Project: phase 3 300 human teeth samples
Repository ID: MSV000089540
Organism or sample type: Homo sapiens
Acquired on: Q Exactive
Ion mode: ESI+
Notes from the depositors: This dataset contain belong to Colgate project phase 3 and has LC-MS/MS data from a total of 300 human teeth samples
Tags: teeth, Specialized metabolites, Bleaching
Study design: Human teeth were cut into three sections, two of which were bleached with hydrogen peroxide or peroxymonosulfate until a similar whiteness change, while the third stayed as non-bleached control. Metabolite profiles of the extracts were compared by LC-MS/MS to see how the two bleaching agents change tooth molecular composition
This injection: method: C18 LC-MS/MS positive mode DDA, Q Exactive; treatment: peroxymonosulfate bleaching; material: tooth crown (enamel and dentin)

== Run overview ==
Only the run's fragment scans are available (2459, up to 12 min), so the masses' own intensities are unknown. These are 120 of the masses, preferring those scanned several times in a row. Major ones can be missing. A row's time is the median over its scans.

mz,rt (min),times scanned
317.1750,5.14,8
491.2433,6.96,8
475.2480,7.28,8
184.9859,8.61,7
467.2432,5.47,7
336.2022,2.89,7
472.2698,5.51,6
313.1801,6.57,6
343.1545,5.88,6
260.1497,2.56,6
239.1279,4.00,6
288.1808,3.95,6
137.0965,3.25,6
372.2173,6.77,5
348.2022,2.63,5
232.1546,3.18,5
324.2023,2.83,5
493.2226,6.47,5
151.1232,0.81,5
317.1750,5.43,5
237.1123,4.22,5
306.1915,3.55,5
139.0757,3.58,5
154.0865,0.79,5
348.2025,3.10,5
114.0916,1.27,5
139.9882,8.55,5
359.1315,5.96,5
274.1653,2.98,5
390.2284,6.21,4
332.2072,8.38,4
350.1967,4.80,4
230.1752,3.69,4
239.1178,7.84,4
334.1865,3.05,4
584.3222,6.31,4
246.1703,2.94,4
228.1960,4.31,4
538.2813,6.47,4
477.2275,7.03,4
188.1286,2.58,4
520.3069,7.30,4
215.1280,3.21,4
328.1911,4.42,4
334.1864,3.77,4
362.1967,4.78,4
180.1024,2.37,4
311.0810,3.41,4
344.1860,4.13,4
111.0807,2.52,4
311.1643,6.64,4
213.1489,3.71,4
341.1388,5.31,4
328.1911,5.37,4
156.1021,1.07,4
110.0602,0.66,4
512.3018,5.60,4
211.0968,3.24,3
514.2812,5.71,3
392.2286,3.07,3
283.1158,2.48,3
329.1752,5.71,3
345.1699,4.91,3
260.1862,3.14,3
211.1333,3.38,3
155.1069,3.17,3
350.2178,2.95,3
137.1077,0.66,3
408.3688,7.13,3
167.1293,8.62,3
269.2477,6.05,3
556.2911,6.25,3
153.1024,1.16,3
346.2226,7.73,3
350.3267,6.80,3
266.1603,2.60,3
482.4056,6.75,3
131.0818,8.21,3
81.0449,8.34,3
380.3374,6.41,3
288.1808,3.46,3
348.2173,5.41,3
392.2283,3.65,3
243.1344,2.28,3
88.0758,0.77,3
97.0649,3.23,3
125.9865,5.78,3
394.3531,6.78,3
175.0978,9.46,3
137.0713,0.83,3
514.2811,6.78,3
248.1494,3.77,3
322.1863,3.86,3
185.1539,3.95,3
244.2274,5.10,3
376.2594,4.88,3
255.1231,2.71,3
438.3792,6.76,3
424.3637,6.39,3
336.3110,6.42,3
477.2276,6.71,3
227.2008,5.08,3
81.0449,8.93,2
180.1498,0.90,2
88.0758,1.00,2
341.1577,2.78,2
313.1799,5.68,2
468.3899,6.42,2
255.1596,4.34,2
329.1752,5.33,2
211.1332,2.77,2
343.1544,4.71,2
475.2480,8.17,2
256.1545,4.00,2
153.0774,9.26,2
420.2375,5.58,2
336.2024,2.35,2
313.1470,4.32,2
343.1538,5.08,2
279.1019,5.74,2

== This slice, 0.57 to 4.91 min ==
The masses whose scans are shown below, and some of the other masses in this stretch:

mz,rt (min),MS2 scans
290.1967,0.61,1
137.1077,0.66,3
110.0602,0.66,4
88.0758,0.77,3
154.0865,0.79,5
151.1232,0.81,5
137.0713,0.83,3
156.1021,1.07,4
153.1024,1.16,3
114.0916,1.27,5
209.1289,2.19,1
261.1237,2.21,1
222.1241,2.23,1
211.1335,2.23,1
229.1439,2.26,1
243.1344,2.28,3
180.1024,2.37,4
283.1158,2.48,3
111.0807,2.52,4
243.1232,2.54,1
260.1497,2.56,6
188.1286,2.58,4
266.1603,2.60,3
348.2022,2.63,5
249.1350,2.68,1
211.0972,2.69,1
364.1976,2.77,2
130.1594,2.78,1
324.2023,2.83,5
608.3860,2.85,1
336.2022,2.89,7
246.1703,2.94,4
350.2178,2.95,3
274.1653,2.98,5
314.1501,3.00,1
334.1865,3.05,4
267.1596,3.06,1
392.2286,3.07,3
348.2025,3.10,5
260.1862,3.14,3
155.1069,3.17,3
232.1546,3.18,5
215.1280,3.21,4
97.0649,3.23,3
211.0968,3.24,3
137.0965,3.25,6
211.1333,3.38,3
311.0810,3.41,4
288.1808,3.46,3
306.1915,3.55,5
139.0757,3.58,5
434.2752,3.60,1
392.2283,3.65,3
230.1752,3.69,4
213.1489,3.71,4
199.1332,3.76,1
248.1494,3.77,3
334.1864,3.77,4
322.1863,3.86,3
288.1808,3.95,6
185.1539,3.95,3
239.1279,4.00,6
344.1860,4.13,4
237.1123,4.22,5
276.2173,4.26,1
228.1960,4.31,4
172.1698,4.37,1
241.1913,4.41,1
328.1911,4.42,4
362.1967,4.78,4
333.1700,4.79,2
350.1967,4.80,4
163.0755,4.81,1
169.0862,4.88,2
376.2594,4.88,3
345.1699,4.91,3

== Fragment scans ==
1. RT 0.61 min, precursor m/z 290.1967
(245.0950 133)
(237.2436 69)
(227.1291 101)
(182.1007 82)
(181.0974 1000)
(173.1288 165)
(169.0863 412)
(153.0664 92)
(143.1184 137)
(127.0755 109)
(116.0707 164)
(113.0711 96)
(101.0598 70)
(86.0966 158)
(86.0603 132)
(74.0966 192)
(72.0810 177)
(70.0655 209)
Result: Best ion formula, uncertain: C14H28NO5+. The call may need more than this one scan. Much of the strong signal is not assigned to this ion.

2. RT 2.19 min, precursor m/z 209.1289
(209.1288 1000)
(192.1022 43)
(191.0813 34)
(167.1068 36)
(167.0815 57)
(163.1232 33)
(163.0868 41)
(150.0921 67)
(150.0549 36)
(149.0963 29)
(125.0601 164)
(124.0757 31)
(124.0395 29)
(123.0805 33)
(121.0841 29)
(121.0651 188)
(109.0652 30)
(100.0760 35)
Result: The ion is C11H17N2O2+. Estimated probability 0.99.
Fragment ions:
- 100.0760 = C5H10NO+
- 109.0652 = C7H9O+
- 121.0651 = C8H9O+ (loss of C3H8N2O)
- 124.0395 = C6H6NO2+ (loss of C5H11N)
- 124.0757 = C7H10NO+ (loss of C4H7NO)
- 125.0601 = C7H9O2+ (loss of C4H8N2)
- 149.0963 = C10H13O+ (loss of CH4N2O)
- 150.0549 = C8H8NO2+ (loss of C3H9N)
- 150.0921 = C9H12NO+ (loss of C2H5NO)
- 163.0868 = C9H11N2O+ (loss of C2H6O)
- 163.1232 = C10H15N2+ (loss of CH2O2)
- 167.0815 = C8H11N2O2+ (loss of C3H6)
- 167.1068 = C10H15O2+ (loss of CH2N2)
- 192.1022 = C11H14NO2+ (loss of NH3)
- 209.1288 = C11H17N2O2+ (precursor)

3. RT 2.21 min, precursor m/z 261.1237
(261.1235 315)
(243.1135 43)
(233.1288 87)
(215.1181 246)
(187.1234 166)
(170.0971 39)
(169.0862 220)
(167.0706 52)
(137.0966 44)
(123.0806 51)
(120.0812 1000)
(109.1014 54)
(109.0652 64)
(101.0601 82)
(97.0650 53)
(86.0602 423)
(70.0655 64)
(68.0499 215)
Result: The ion is C14H17N2O3+. Estimated probability 1.00. Class: Carboxylic acids and derivatives.
Fragment ions:
- 68.0499 = C4H6N+
- 70.0655 = C4H8N+
- 86.0602 = C4H8NO+
- 97.0650 = C6H9O+
- 101.0601 = C5H9O2+
- 109.0652 = C7H9O+
- 109.1014 = C8H13+
- 120.0812 = C8H10N+
- 137.0966 = C9H13O+
- 167.0706 = C9H11O3+ (loss of C5H6N2)
- 169.0862 = C9H13O3+ (loss of C5H4N2)
- 187.1234 = C12H15N2+ (loss of C2H2O3)
- 215.1181 = C13H15N2O+ (loss of CH2O2)
- 233.1288 = C13H17N2O2+ (loss of CO)
- 243.1135 = C14H15N2O2+ (loss of H2O)
- 261.1235 = C14H17N2O3+ (precursor)

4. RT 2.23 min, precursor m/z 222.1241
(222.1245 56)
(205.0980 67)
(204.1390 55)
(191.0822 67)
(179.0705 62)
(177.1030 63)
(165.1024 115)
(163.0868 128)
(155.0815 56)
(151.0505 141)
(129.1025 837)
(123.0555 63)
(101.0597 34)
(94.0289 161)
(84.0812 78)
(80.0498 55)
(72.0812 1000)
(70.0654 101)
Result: C11H16N3O2+; most likely C11H15N3O2 as [M+H]+. No structure assigned. Estimated probability 0.79. Class: Carboxylic acids and derivatives.
Fragment ions:
- 70.0654 = C4H8N+
- 72.0812 = C4H10N+
- 80.0498 = C5H6N+
- 84.0812 = C5H10N+
- 94.0289 = C5H4NO+
- 123.0555 = C6H7N2O+ (loss of C5H9NO)
- 129.1025 = C6H13N2O+ (loss of C5H3NO)
- 151.0505 = C7H7N2O2+ (loss of C4H9N)
- 155.0815 = C7H11N2O2+ (loss of C4H5N)
- 163.0868 = C9H11N2O+ (loss of C2H5NO)
- 165.1024 = C9H13N2O+ (loss of C2H3NO)
- 177.1030 = C10H13N2O+ (loss of CH3NO)
- 191.0822 = C10H11N2O2+ (loss of CH5N)
- 205.0980 = C11H13N2O2+ (loss of NH3)
- 222.1245 = C11H16N3O2+ (precursor)

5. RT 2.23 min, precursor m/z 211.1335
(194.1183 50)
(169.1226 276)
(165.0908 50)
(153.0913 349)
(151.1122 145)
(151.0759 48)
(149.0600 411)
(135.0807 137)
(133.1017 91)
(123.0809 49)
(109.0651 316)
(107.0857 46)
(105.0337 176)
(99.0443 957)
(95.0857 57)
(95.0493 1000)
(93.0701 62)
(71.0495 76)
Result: The ion is C12H19O3+. Estimated probability 1.00.
Fragment ions:
- 71.0495 = C4H7O+
- 93.0701 = C7H9+
- 95.0493 = C6H7O+
- 95.0857 = C7H11+
- 99.0443 = C5H7O2+
- 105.0337 = C7H5O+
- 107.0857 = C8H11+
- 109.0651 = C7H9O+
- 133.1017 = C10H13+ (loss of C2H6O3)
- 135.0807 = C9H11O+ (loss of C3H8O2)
- 149.0600 = C9H9O2+
- 151.0759 = C9H11O2+ (loss of C3H8O)
- 151.1122 = C10H15O+ (loss of C2H4O2)
- 153.0913 = C9H13O2+ (loss of C3H6O)
- 165.0908 = C10H13O2+ (loss of C2H6O)
- 169.1226 = C10H17O2+ (loss of C2H2O)

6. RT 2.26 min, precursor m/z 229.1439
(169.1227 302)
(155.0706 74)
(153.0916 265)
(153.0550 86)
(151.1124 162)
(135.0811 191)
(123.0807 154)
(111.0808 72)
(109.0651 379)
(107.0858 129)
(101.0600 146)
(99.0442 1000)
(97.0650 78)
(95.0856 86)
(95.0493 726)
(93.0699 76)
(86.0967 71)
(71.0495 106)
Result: C12H21O4+; most likely C12H20O4 as [M+H]+. No structure assigned. Estimated probability 0.94.
Fragment ions:
- 71.0495 = C4H7O+
- 93.0699 = C7H9+
- 95.0493 = C6H7O+
- 95.0856 = C7H11+
- 97.0650 = C6H9O+
- 99.0442 = C5H7O2+
- 101.0600 = C5H9O2+
- 107.0858 = C8H11+
- 109.0651 = C7H9O+
- 111.0808 = C7H11O+
- 135.0811 = C9H11O+
- 151.1124 = C10H15O+ (loss of C2H6O3)
- 153.0916 = C9H13O2+ (loss of C3H8O2)
- 155.0706 = C8H11O3+ (loss of C4H10O)
- 169.1227 = C10H17O2+ (loss of C2H4O2)

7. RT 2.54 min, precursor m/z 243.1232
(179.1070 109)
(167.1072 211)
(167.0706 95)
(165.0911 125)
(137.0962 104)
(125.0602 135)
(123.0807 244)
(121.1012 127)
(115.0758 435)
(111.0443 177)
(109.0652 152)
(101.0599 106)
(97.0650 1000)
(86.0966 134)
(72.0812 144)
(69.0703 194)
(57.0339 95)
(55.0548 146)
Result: Formula only (level 4): C12H18O5, [M+H]+.
Fragment ions:
- 55.0548 = C4H7+
- 57.0339 = C3H5O+
- 69.0703 = C5H9+
- 97.0650 = C6H9O+
- 101.0599 = C5H9O2+
- 109.0652 = C7H9O+
- 111.0443 = C6H7O2+
- 115.0758 = C6H11O2+
- 121.1012 = C9H13+
- 125.0602 = C7H9O2+
- 137.0962 = C9H13O+
- 165.0911 = C10H13O2+ (loss of C2H6O3)
- 167.0706 = C9H11O3+ (loss of C3H8O2)
- 167.1072 = C10H15O2+ (loss of C2H4O3)
- 179.1070 = C11H15O2+ (loss of CH2O2 + H2O)

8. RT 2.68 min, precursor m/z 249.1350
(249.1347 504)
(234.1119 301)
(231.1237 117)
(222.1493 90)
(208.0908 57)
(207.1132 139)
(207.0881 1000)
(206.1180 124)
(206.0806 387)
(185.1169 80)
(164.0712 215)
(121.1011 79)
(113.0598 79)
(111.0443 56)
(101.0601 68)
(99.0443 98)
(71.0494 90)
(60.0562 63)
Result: Best ion formula, uncertain: C12H17N4O2+. Estimated probability 0.82.
Fragment ions:
- 71.0494 = C4H7O+
- 99.0443 = C5H7O2+
- 101.0601 = C5H9O2+
- 111.0443 = C6H7O2+
- 113.0598 = C6H9O2+
- 121.1011 = C9H13+
- 164.0712 = C9H10NO2+ (loss of C3H7N3)
- 206.0806 = C9H10N4O2+•
- 207.0881 = C9H11N4O2+ (loss of C3H6)
- 207.1132 = C11H15N2O2+ (loss of CH2N2)
- 231.1237 = C12H15N4O+ (loss of H2O)
- 234.1119 = C11H14N4O2+•
- 249.1347 = C12H17N4O2+ (precursor)

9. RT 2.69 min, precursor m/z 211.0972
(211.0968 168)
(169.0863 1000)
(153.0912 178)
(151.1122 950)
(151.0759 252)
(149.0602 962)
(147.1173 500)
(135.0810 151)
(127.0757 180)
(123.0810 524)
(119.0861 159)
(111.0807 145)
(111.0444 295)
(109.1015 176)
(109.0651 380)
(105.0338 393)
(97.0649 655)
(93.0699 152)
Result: The ion is best explained as C11H15O4+.
Fragment ions:
- 93.0699 = C7H9+
- 97.0649 = C6H9O+
- 105.0338 = C7H5O+
- 109.0651 = C7H9O+
- 109.1015 = C8H13+
- 111.0444 = C6H7O2+
- 111.0807 = C7H11O+
- 119.0861 = C9H11+ (loss of C2H4O4)
- 127.0757 = C7H11O2+ (loss of C4H4O2)
- 135.0810 = C9H11O+ (loss of C2H4O3)
- 149.0602 = C9H9O2+ (loss of C2H6O2)
- 151.0759 = C9H11O2+ (loss of C2H4O2)
- 153.0912 = C9H13O2+ (loss of C2H2O2)
- 169.0863 = C9H13O3+ (loss of C2H2O)
- 211.0968 = C11H15O4+ (precursor)

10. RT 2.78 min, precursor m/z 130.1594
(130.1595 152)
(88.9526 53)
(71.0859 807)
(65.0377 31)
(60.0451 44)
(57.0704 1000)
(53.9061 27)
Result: The ion is C8H20N+. Estimated probability 1.00. Class: Organonitrogen compounds.
Fragment ions:
- 57.0704 = C4H9+ (loss of C4H11N)
- 71.0859 = C5H11+ (loss of C3H9N)
- 130.1595 = C8H20N+ (precursor)

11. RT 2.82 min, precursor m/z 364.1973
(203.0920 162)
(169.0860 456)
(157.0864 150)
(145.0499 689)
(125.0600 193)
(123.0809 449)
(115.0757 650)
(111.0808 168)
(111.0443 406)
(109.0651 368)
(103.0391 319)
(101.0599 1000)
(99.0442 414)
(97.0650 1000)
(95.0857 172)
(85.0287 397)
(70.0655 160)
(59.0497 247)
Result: The ion is C16H30NO8+. This ion alone may not settle the call. Estimated probability 0.94.
Fragment ions:
- 59.0497 = C3H7O+
- 70.0655 = C4H8N+
- 85.0287 = C4H5O2+
- 95.0857 = C7H11+
- 97.0650 = C6H9O+
- 99.0442 = C5H7O2+
- 101.0599 = C5H9O2+
- 103.0391 = C4H7O3+
- 109.0651 = C7H9O+
- 111.0443 = C6H7O2+
- 111.0808 = C7H11O+
- 115.0757 = C6H11O2+
- 125.0600 = C7H9O2+
- 145.0499 = C6H9O4+
- 157.0864 = C8H13O3+
- 169.0860 = C9H13O3+
- 203.0920 = C9H15O5+

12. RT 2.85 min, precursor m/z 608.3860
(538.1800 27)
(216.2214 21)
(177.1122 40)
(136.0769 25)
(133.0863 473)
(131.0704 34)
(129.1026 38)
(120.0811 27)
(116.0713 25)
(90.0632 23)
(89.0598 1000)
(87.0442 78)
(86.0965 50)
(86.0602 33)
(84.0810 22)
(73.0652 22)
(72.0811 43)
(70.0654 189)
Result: [M+NH4]+ of C26H54O14: HO-PEG13-OH, OCCOCCOCCOCCOCCOCCOCCOCCOCCOCCOCCOCCOCCO. Estimated probability 0.94. Class: Organooxygen compounds.
Fragment ions:
- 87.0442 = C4H7O2+
- 89.0598 = C4H9O2+
- 133.0863 = C6H13O3+
Ranked candidates for C26H54O14 [M+NH4]+:
- HO-PEG13-OH, OCCOCCOCCOCCOCCOCCOCCOCCOCCOCCOCCOCCOCCO 0.94
- other 0.06

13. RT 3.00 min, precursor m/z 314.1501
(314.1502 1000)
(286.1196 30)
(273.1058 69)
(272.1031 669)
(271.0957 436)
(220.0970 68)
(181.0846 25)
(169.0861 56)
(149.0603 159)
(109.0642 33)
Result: Formula only (level 4): C17H19N3O3, [M+H]+.
Fragment ions:
- 109.0642 = C7H9O+
- 149.0603 = C9H9O2+
- 169.0861 = C9H13O3+
- 220.0970 = C12H14NO3+ (loss of C5H6N2)
- 271.0957 = C14H13N3O3+•
- 272.1031 = C14H14N3O3+ (loss of C3H6)
- 286.1196 = C15H16N3O3+ (loss of C2H4)
- 314.1502 = C17H20N3O3+ (precursor)

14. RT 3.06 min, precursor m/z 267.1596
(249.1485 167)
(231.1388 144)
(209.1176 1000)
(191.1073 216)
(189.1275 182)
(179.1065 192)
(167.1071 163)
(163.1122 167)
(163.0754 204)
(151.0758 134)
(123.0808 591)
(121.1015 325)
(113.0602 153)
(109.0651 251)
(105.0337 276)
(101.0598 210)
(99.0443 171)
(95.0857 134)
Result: The ion is C15H23O4+. Estimated probability 1.00.
Fragment ions:
- 95.0857 = C7H11+
- 99.0443 = C5H7O2+
- 101.0598 = C5H9O2+
- 105.0337 = C7H5O+
- 109.0651 = C7H9O+
- 113.0602 = C6H9O2+
- 121.1015 = C9H13+
- 151.0758 = C9H11O2+
- 163.0754 = C10H11O2+
- 163.1122 = C11H15O+
- 167.1071 = C10H15O2+
- 179.1065 = C11H15O2+ (loss of C4H8O2)
- 189.1275 = C13H17O+ (loss of C2H6O3)
- 191.1073 = C12H15O2+ (loss of C3H8O2)
- 209.1176 = C12H17O3+ (loss of C3H6O)
- 231.1388 = C15H19O2+ (loss of 2 H2O)
- 249.1485 = C15H21O3+ (loss of H2O)

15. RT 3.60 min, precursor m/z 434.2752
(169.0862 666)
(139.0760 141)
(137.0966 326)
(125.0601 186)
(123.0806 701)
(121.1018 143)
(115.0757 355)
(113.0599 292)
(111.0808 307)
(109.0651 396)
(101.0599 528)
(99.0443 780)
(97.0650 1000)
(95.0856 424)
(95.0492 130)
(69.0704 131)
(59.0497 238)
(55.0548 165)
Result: Best ion formula, uncertain: C21H40NO8+. Estimated probability 0.89.
Fragment ions:
- 55.0548 = C4H7+
- 59.0497 = C3H7O+
- 69.0704 = C5H9+
- 95.0492 = C6H7O+
- 95.0856 = C7H11+
- 97.0650 = C6H9O+
- 99.0443 = C5H7O2+
- 101.0599 = C5H9O2+
- 109.0651 = C7H9O+
- 111.0808 = C7H11O+
- 113.0599 = C6H9O2+
- 115.0757 = C6H11O2+
- 121.1018 = C9H13+
- 125.0601 = C7H9O2+
- 137.0966 = C9H13O+
- 139.0760 = C8H11O2+
- 169.0862 = C9H13O3+

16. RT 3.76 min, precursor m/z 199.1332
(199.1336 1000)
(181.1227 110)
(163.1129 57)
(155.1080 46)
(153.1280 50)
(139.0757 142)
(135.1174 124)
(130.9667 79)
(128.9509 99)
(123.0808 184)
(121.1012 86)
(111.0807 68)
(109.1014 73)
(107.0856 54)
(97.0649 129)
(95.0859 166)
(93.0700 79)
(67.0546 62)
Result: The ion is C11H19O3+. Estimated probability 1.00.
Fragment ions:
- 67.0546 = C5H7+
- 93.0700 = C7H9+
- 95.0859 = C7H11+
- 97.0649 = C6H9O+
- 107.0856 = C8H11+ (loss of C3H8O3)
- 109.1014 = C8H13+ (loss of C3H6O3)
- 111.0807 = C7H11O+ (loss of C4H8O2)
- 121.1012 = C9H13+ (loss of C2H6O3)
- 135.1174 = C10H15+ (loss of CH2O2 + H2O)
- 139.0757 = C8H11O2+ (loss of C3H8O)
- 153.1280 = C10H17O+ (loss of CH2O2)
- 155.1080 = C9H15O2+ (loss of C2H4O)
- 163.1129 = C11H15O+ (loss of 2 H2O)
- 181.1227 = C11H17O2+ (loss of H2O)
- 199.1336 = C11H19O3+ (precursor)

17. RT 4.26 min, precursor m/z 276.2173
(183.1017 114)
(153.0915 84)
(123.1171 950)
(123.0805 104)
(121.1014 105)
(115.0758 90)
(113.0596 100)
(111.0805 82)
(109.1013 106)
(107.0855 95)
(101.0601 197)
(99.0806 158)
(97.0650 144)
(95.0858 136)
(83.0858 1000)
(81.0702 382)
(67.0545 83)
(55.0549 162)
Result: C14H30NO4+; most likely C14H26O4 as [M+NH4]+. No structure assigned. Estimated probability 0.93.
Fragment ions:
- 55.0549 = C4H7+
- 67.0545 = C5H7+
- 81.0702 = C6H9+
- 83.0858 = C6H11+
- 95.0858 = C7H11+
- 97.0650 = C6H9O+
- 99.0806 = C6H11O+
- 101.0601 = C5H9O2+
- 107.0855 = C8H11+
- 109.1013 = C8H13+
- 111.0805 = C7H11O+
- 113.0596 = C6H9O2+
- 115.0758 = C6H11O2+
- 121.1014 = C9H13+
- 123.1171 = C9H15+

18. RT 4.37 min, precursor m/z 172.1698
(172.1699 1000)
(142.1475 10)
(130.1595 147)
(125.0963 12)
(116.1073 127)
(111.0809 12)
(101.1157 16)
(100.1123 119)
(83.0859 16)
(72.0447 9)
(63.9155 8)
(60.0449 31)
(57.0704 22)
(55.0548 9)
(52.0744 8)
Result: C10H22NO+; most likely C10H21NO as [M+H]+. No structure assigned. Estimated probability 0.98. Class: Carboxylic acids and derivatives.
Fragment ions:
- 55.0548 = C4H7+
- 57.0704 = C4H9+
- 60.0449 = C2H6NO+
- 72.0447 = C3H6NO+
- 83.0859 = C6H11+ (loss of C4H11NO)
- 100.1123 = C6H14N+ (loss of C4H8O)
- 116.1073 = C6H14NO+ (loss of C4H8)
- 130.1595 = C8H20N+ (loss of C2H2O)
- 172.1699 = C10H22NO+ (precursor)
Ranked candidates for C10H21NO [M+H]+:
- N,N-Dibutylacetamide, CCCCN(CCCC)C(C)=O 0.37
- N-octylacetamide, CCCCCCCCNC(C)=O 0.09
- other 0.54

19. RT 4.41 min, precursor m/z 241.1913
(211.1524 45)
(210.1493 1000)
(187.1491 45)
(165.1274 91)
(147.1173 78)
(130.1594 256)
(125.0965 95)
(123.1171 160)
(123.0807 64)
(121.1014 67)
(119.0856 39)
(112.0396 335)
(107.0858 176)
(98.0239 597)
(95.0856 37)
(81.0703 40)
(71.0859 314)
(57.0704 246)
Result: Best ion formula, uncertain: C13H25N2O2+. Estimated probability 0.80.
Fragment ions:
- 57.0704 = C4H9+
- 71.0859 = C5H11+
- 81.0703 = C6H9+
- 98.0239 = C4H4NO2+
- 107.0858 = C8H11+
- 112.0396 = C5H6NO2+
- 121.1014 = C9H13+
- 123.1171 = C9H15+
- 125.0965 = C8H13O+
- 130.1594 = C8H20N+
- 147.1173 = C11H15+
- 165.1274 = C11H17O+ (loss of C2H8N2O)
- 210.1493 = C12H20NO2+ (loss of CH5N)

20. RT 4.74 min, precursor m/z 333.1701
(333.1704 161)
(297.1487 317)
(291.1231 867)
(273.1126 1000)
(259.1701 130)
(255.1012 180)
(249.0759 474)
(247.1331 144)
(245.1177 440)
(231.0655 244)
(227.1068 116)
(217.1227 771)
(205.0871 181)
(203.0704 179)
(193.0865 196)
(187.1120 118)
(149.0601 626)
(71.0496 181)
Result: The ion is C19H25O5+. Estimated probability 1.00.
Fragment ions:
- 71.0496 = C4H7O+
- 149.0601 = C9H9O2+
- 187.1120 = C13H15O+
- 193.0865 = C11H13O3+
- 203.0704 = C12H11O3+
- 205.0871 = C12H13O3+
- 217.1227 = C14H17O2+
- 227.1068 = C15H15O2+
- 231.0655 = C13H11O4+
- 245.1177 = C15H17O3+ (loss of C4H8O2)
- 247.1331 = C15H19O3+ (loss of C4H6O2)
- 249.0759 = C13H13O5+ (loss of C6H12)
- 255.1012 = C16H15O3+
- 259.1701 = C17H23O2+ (loss of C2H2O3)
- 273.1126 = C16H17O4+ (loss of C3H8O)
- 291.1231 = C16H19O5+ (loss of C3H6)
- 297.1487 = C19H21O3+ (loss of 2 H2O)
- 333.1704 = C19H25O5+ (precursor)

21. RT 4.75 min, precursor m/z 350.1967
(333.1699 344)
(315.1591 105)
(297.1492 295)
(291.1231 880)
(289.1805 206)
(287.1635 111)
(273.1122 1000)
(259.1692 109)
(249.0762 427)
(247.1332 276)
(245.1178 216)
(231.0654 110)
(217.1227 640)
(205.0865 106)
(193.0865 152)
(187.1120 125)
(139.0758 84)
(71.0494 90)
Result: C19H28NO5+; most likely C19H24O5 as [M+NH4]+. No structure assigned. Estimated probability 0.98.
Fragment ions:
- 71.0494 = C4H7O+
- 139.0758 = C8H11O2+
- 187.1120 = C13H15O+
- 193.0865 = C11H13O3+
- 205.0865 = C12H13O3+
- 217.1227 = C14H17O2+
- 245.1178 = C15H17O3+
- 247.1332 = C15H19O3+
- 249.0762 = C13H13O5+
- 259.1692 = C17H23O2+ (loss of C2H5NO3)
- 273.1122 = C16H17O4+
- 289.1805 = C18H25O3+ (loss of CH3NO2)
- 291.1231 = C16H19O5+ (loss of C3H9N)
- 297.1492 = C19H21O3+ (loss of 2 H2O + NH3)
- 315.1591 = C19H23O4+ (loss of H2O + NH3)
- 333.1699 = C19H25O5+ (loss of NH3)

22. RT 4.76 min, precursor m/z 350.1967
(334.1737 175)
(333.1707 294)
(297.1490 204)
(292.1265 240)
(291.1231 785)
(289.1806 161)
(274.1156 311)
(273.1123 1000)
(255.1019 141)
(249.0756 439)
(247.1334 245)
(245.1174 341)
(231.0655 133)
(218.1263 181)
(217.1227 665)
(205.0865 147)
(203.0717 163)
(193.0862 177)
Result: C19H28NO5+; most likely C19H24O5 as [M+NH4]+. No structure assigned. Estimated probability 0.99.
Fragment ions:
- 193.0862 = C11H13O3+
- 203.0717 = C12H11O3+
- 205.0865 = C12H13O3+
- 217.1227 = C14H17O2+
- 245.1174 = C15H17O3+
- 247.1334 = C15H19O3+
- 249.0756 = C13H13O5+
- 255.1019 = C16H15O3+
- 273.1123 = C16H17O4+
- 289.1806 = C18H25O3+ (loss of CH3NO2)
- 291.1231 = C16H19O5+ (loss of C3H9N)
- 297.1490 = C19H21O3+ (loss of 2 H2O + NH3)
- 333.1707 = C19H25O5+ (loss of NH3)

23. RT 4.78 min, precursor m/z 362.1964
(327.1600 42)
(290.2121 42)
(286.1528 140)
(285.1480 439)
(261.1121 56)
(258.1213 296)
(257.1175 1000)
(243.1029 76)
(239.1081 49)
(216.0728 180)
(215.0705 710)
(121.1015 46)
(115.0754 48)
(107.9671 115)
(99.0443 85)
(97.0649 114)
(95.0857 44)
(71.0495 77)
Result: C20H28NO5+; most likely C20H24O5 as [M+NH4]+. No structure assigned. Estimated probability 0.96.
Fragment ions:
- 71.0495 = C4H7O+
- 95.0857 = C7H11+
- 97.0649 = C6H9O+
- 99.0443 = C5H7O2+
- 115.0754 = C6H11O2+
- 121.1015 = C9H13+
- 215.0705 = C13H11O3+
- 243.1029 = C15H15O3+
- 257.1175 = C16H17O3+
- 261.1121 = C15H17O4+
- 285.1480 = C18H21O3+ (loss of C2H7NO2)
- 290.2121 = C18H28NO2+ (loss of C2O3)
- 327.1600 = C20H23O4+ (loss of H2O + NH3)

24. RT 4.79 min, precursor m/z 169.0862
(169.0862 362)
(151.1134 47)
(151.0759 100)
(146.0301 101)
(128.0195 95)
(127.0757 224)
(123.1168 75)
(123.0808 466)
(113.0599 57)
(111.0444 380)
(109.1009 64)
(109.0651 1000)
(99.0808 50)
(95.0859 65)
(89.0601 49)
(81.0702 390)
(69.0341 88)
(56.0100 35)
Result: C9H13O3+; most likely C9H12O3 as [M+H]+. No structure assigned. Estimated probability 0.81.
Fragment ions:
- 69.0341 = C4H5O+
- 81.0702 = C6H9+ (loss of C3H4O3)
- 89.0601 = C4H9O2+ (loss of C5H4O)
- 95.0859 = C7H11+ (loss of C2H2O3)
- 99.0808 = C6H11O+ (loss of C3H2O2)
- 109.0651 = C7H9O+ (loss of C2H4O2)
- 111.0444 = C6H7O2+ (loss of C3H6O)
- 113.0599 = C6H9O2+ (loss of C3H4O)
- 127.0757 = C7H11O2+ (loss of C2H2O)
- 151.0759 = C9H11O2+ (loss of H2O)
- 169.0862 = C9H13O3+ (precursor)
Ranked candidates for C9H12O3 [M+H]+:
- 3,5-dimethyl-5-(2-oxopropyl)furan-2-one, CC(=O)CC1(C)C=C(C)C(=O)O1 0.08
- 3-methyl-2-(3-oxobutyl)-2H-furan-5-one, CC(=O)CCC1OC(=O)C=C1C 0.08
- CC(=O)CC1(C)OC(C)=CC1=O (in silico) 0.04
- other 0.80

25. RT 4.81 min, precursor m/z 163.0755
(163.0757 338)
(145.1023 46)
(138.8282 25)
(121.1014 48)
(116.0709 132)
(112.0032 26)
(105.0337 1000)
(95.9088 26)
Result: C10H11O2+; most likely C10H10O2 as [M+H]+. No structure assigned. Estimated probability 0.96.
Fragment ions:
- 105.0337 = C7H5O+ (loss of C3H6O)
- 163.0757 = C10H11O2+ (precursor)
Ranked candidates for C10H10O2 [M+H]+:
- Allyl benzoate, C=CCOC(=O)c1ccccc1 0.27
- 3-methyl-2,4-benzodioxepine, CC1OC=c2ccccc2=CO1 0.13
- Benzoylacetone, CC(=O)CC(=O)c1ccccc1 0.12
- other 0.48

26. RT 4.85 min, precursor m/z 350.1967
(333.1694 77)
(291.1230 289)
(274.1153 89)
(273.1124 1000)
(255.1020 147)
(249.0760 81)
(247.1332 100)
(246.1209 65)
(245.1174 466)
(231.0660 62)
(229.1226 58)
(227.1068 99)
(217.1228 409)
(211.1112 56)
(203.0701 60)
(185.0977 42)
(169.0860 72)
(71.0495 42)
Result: The ion is C19H28NO5+. Estimated probability 0.97.
Fragment ions:
- 71.0495 = C4H7O+
- 169.0860 = C9H13O3+
- 203.0701 = C12H11O3+
- 217.1228 = C14H17O2+
- 229.1226 = C15H17O2+
- 245.1174 = C15H17O3+
- 247.1332 = C15H19O3+
- 249.0760 = C13H13O5+
- 255.1020 = C16H15O3+
- 273.1124 = C16H17O4+
- 291.1230 = C16H19O5+ (loss of C3H9N)
- 333.1694 = C19H25O5+ (loss of NH3)

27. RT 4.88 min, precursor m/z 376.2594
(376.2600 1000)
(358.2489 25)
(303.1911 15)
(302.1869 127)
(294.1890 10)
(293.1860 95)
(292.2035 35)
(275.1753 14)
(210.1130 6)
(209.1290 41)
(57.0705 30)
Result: The ion is C21H34N3O3+. Estimated probability 0.93. Class: Benzene and substituted derivatives.
Fragment ions:
- 57.0705 = C4H9+
- 209.1290 = C11H17N2O2+
- 210.1130 = C11H16NO3+
- 275.1753 = C16H23N2O2+
- 292.2035 = C16H26N3O2+ (loss of C5H8O)
- 293.1860 = C16H25N2O3+ (loss of C5H9N)
- 302.1869 = C17H24N3O2+ (loss of C4H10O)
- 358.2489 = C21H32N3O2+ (loss of H2O)
- 376.2600 = C21H34N3O3+ (precursor)

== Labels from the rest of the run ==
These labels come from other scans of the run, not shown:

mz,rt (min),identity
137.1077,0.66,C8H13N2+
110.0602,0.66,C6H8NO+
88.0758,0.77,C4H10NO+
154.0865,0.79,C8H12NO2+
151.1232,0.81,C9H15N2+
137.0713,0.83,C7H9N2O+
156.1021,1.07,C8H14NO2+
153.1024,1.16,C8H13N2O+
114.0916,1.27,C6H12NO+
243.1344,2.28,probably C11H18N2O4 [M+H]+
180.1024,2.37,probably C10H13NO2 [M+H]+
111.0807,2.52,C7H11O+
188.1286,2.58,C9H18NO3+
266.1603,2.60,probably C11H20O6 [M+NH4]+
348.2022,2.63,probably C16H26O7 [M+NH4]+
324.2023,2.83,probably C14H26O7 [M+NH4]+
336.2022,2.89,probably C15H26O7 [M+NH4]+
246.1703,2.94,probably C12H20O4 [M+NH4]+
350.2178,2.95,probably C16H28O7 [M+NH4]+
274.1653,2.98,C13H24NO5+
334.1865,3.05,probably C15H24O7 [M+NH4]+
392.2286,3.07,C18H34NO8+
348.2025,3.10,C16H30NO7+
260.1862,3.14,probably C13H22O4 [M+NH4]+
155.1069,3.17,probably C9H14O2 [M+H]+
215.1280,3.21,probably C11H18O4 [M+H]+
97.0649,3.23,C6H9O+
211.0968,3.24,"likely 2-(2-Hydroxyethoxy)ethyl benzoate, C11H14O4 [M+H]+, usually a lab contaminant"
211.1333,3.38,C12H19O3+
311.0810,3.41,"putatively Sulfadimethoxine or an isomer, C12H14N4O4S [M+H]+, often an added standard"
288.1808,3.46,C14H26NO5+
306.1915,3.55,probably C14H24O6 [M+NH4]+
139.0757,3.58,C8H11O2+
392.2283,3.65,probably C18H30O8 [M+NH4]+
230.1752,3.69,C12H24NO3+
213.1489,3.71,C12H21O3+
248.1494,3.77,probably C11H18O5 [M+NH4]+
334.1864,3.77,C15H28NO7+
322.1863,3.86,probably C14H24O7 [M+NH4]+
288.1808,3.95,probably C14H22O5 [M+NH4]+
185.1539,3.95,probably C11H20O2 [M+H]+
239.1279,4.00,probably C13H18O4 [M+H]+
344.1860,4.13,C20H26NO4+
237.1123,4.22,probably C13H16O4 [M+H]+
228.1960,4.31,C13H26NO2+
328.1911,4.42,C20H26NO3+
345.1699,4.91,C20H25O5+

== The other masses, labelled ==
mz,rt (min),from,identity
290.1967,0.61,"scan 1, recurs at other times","tentatively C14H28NO5+ (the spectrum may be mixed) (perhaps background, or a peak's tail)"
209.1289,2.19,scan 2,C11H17N2O2+
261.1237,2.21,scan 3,C14H17N2O3+
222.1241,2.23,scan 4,probably C11H15N3O2 [M+H]+
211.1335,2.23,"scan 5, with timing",probably [M+H-H2O]+ of the molecule that gives 229.1439 (C12H20O4)
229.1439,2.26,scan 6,probably C12H20O4 [M+H]+
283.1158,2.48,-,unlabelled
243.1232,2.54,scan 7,probably C12H18O5 [M+H]+
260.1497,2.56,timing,probably [M+NH4]+ of the molecule that gives 243.1232 (C12H18O5)
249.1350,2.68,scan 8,tentatively C12H17N4O2+
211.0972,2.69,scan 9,C11H15O4+
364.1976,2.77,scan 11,probably C16H30NO8+
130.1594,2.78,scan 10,C8H20N+
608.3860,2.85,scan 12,"HO-PEG13-OH, C26H54O14 [M+NH4]+, usually a lab contaminant"
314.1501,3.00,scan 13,probably C17H19N3O3 [M+H]+
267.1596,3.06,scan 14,C15H23O4+
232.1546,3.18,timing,probably [M+NH4]+ of the molecule that gives 215.1280 (C11H18O4)
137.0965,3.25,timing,probably [M+H-H2O]+ of the molecule that gives 155.1069 (C9H14O2)
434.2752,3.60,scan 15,tentatively C21H40NO8+
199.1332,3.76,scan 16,C11H19O3+
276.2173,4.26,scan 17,probably C14H26O4 [M+NH4]+
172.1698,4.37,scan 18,probably C10H21NO [M+H]+
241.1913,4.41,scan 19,tentatively C13H25N2O2+
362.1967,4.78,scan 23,probably C20H24O5 [M+NH4]+
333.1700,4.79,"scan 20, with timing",probably [M+H]+ of the molecule that gives 350.1967 (C19H24O5)
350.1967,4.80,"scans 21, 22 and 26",probably C19H24O5 [M+NH4]+
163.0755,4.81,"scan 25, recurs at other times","probably C10H10O2 [M+H]+ (perhaps background, or a peak's tail)"
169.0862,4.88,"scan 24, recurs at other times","probably C9H12O3 [M+H]+ (perhaps background, or a peak's tail)"
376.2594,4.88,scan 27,C21H34N3O3+

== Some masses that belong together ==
- At 2.26 min, 2 masses probably come from one molecule, C12H20O4: 229.1439 [M+H]+ and 211.1335 [M+H-H2O]+.
- At 2.54 min, 2 masses probably come from one molecule, C12H18O5: 243.1232 [M+H]+ and 260.1497 [M+NH4]+.
- At 3.17 min, 2 masses probably come from one molecule, C9H14O2: 155.1069 [M+H]+ and 137.0965 [M+H-H2O]+.
- At 3.21 min, 2 masses probably come from one molecule, C11H18O4: 215.1280 [M+H]+ and 232.1546 [M+NH4]+.
- At 4.80 min, 2 masses probably come from one molecule, C19H24O5: 350.1967 [M+NH4]+ and 333.1700 [M+H]+.